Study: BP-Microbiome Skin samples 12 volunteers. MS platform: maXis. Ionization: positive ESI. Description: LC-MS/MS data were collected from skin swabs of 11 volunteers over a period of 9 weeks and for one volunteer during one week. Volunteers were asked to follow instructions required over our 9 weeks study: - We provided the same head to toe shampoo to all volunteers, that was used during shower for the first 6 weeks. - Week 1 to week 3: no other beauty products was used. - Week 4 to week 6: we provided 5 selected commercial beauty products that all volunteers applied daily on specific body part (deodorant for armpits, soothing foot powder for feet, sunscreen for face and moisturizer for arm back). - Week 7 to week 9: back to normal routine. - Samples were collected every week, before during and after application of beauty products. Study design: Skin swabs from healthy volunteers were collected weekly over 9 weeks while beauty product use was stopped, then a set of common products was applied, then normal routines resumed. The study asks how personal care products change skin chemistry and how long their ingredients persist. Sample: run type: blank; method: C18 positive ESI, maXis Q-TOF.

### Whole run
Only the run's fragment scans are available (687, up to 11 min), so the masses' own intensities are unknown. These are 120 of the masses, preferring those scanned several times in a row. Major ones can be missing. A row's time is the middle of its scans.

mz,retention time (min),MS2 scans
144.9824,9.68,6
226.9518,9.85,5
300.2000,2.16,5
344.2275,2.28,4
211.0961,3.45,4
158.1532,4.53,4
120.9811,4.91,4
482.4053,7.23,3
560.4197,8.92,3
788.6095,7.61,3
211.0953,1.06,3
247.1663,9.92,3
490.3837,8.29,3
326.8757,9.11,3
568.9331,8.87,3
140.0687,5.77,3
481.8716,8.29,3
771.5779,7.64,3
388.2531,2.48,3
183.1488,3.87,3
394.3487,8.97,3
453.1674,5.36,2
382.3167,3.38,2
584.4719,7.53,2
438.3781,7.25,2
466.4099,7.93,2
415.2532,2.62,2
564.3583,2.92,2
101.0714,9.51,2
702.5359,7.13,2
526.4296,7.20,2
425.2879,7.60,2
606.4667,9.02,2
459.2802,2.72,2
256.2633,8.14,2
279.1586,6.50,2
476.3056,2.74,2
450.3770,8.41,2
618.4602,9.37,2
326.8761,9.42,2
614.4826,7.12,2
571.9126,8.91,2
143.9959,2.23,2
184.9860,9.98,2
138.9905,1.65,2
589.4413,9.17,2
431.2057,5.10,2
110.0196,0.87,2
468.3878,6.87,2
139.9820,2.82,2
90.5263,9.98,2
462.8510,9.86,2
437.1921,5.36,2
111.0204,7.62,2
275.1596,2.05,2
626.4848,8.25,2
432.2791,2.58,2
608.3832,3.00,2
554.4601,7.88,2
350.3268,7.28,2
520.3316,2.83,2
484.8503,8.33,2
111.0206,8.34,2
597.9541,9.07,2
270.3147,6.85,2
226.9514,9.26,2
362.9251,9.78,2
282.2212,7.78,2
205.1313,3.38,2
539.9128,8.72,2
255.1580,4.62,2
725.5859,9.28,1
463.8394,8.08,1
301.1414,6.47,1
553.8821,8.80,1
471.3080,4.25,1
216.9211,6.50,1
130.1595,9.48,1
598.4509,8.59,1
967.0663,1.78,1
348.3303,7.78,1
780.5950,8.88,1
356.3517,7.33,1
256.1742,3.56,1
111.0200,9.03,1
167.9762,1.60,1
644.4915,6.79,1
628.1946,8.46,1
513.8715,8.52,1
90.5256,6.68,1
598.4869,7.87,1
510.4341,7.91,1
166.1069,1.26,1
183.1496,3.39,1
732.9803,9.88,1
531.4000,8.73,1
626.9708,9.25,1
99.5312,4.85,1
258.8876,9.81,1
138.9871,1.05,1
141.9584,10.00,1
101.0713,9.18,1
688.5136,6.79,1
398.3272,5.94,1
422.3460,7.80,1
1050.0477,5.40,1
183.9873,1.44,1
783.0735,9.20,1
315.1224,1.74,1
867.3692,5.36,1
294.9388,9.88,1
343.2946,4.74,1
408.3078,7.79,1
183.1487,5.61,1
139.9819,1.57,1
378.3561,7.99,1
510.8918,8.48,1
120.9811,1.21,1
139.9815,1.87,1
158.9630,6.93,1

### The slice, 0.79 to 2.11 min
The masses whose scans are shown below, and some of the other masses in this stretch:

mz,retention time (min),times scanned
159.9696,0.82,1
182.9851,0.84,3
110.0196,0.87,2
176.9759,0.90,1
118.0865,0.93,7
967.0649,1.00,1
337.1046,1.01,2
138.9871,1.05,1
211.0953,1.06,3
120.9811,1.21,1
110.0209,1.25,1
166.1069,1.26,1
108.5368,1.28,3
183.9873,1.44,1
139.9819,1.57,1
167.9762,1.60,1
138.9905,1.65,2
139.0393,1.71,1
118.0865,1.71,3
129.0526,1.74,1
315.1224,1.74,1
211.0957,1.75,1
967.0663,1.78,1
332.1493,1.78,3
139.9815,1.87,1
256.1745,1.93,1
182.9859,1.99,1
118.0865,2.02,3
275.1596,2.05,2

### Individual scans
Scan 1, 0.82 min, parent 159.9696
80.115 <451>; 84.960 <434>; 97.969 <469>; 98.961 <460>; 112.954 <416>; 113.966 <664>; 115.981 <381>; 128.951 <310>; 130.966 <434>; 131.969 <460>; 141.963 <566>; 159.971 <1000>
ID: Tentative composition C4H2NO4S+. A better scan would help confirm this.

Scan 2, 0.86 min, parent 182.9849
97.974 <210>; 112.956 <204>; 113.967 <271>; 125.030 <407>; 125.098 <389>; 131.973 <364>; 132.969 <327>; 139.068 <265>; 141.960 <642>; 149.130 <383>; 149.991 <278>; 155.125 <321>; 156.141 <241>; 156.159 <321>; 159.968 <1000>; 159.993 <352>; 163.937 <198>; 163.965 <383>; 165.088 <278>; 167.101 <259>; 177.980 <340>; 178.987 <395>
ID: Reads as inorganic or metal-containing ion. A better scan would help confirm this. Confidence 0.78.

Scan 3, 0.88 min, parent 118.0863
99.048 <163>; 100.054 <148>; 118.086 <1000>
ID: Tentative composition C5H12NO2+. A better scan would help confirm this.

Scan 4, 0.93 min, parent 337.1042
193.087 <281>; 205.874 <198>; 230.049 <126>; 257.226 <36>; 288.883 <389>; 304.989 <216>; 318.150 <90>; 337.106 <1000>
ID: The ion is C18H18NaO5+. This ion alone may not settle the call.

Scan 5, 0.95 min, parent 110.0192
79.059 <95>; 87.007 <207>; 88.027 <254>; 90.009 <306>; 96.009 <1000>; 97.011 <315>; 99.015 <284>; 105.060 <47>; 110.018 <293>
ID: No annotation.

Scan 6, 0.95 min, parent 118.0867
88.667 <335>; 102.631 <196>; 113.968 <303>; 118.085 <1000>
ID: Tentative composition C5H12NO2+. A better scan would help confirm this.

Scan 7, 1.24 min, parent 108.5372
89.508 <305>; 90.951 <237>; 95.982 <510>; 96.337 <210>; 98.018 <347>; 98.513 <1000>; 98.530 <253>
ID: Reads as inorganic or metal-containing ion. A better scan would help confirm this. Confidence 0.69.

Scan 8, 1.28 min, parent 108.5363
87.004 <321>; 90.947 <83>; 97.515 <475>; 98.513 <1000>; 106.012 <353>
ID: Reads as inorganic or metal-containing ion. A better scan would help confirm this. Confidence 0.77.

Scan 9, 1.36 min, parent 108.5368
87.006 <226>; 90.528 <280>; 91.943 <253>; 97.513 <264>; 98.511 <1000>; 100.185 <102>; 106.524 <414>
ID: Reads as inorganic or metal-containing ion. A better scan would help confirm this. Confidence 0.78.

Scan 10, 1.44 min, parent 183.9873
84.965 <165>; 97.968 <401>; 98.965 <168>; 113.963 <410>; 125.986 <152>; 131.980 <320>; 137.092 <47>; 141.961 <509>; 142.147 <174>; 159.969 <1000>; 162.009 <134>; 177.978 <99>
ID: Reads as inorganic or metal-containing ion. Confidence 0.80.

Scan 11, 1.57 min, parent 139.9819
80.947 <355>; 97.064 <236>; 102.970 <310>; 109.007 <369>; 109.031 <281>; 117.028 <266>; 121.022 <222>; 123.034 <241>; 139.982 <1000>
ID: Reads as inorganic or metal-containing ion. A better scan would help confirm this. Confidence 0.78.

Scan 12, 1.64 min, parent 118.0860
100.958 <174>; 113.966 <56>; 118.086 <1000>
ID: The ion is C5H12NO2+.

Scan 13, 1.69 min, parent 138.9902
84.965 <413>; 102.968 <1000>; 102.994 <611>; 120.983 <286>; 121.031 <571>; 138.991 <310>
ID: Reads as inorganic or metal-containing ion. A better scan would help confirm this. Confidence 0.76.

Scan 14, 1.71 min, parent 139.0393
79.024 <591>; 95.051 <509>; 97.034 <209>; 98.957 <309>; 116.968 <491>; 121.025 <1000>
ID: Tentative composition C7H7O3+. A better scan would help confirm this. Some main peaks are unassigned, so the spectrum may be mixed.

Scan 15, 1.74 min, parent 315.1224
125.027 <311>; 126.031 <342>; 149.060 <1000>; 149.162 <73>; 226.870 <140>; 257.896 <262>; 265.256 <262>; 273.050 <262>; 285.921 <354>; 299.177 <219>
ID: Tentative composition C18H19O5+. Some main peaks are unassigned, so the spectrum may be mixed.

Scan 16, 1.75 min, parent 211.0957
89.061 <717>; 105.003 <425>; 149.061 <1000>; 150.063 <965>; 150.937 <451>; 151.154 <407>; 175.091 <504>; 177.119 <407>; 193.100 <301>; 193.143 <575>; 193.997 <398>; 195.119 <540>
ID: Tentative composition C11H15O4+. A better scan would help confirm this. Some main peaks are unassigned, so the spectrum may be mixed.

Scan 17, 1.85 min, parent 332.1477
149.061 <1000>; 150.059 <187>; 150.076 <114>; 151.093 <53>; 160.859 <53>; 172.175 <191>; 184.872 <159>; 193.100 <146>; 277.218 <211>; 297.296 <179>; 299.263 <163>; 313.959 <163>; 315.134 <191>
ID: Tentative composition C18H22NO5+. A better scan would help confirm this.

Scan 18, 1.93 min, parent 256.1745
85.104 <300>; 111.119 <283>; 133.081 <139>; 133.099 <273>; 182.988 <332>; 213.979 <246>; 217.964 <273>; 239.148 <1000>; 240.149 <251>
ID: The ion is C10H26NO6+. A better scan would help confirm this. Some main peaks are unassigned, so the spectrum may be mixed.

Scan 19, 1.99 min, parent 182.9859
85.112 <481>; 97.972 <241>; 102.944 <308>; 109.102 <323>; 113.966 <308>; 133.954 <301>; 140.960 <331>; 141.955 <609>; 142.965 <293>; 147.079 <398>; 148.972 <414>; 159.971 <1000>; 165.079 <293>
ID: Reads as inorganic or metal-containing ion. A better scan would help confirm this. Confidence 0.77.

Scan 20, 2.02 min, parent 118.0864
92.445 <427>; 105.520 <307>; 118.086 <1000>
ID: Tentative composition C5H12NO2+. A better scan would help confirm this.

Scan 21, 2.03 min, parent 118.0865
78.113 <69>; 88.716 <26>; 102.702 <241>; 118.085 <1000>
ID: Tentative composition C5H12NO2+. A better scan would help confirm this.

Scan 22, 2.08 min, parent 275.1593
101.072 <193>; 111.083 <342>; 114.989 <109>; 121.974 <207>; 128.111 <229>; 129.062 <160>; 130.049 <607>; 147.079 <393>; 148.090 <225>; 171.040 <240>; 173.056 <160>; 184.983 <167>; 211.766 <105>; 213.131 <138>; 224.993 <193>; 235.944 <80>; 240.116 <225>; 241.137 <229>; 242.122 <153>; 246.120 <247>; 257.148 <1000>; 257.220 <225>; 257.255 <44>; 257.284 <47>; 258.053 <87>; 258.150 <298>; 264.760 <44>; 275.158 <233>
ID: Tentative composition C12H23N2O5+. A better scan would help confirm this. Some main peaks are unassigned, so the spectrum may be mixed.

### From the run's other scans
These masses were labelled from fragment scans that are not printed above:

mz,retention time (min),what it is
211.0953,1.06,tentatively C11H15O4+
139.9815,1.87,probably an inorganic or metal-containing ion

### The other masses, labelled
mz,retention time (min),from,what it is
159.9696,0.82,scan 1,tentatively C4H2NO4S+
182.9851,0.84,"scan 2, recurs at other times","probably an inorganic or metal-containing ion (perhaps background, or a peak's tail)"
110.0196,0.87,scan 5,unlabelled
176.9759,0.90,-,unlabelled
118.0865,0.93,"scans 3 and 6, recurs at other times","tentatively C5H12NO2+ (perhaps background, or a peak's tail)"
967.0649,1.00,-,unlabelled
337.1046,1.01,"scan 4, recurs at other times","probably C18H18NaO5+ (perhaps background, or a peak's tail)"
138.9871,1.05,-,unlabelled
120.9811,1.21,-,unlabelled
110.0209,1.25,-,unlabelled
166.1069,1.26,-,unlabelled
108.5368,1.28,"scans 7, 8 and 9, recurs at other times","probably an inorganic or metal-containing ion (perhaps background, or a peak's tail)"
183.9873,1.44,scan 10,probably an inorganic or metal-containing ion
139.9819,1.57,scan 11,probably an inorganic or metal-containing ion
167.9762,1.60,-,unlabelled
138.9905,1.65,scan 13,probably an inorganic or metal-containing ion
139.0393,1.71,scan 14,tentatively C7H7O3+ (the spectrum may be mixed)
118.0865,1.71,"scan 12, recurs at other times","probably C5H12NO2+ (perhaps background, or a peak's tail)"
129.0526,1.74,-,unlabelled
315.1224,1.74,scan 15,tentatively C18H19O5+ (the spectrum may be mixed)
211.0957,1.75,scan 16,tentatively C11H15O4+ (the spectrum may be mixed)
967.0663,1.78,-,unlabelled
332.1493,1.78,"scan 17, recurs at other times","tentatively C18H22NO5+ (perhaps background, or a peak's tail)"
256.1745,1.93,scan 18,"probably C10H26NO6+ (the spectrum may be mixed), in a PEG-type series, so probably a contaminant"
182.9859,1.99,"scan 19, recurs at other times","probably an inorganic or metal-containing ion (perhaps background, or a peak's tail)"
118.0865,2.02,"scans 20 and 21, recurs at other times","tentatively C5H12NO2+ (perhaps background, or a peak's tail)"
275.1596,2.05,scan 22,tentatively C12H23N2O5+ (the spectrum may be mixed)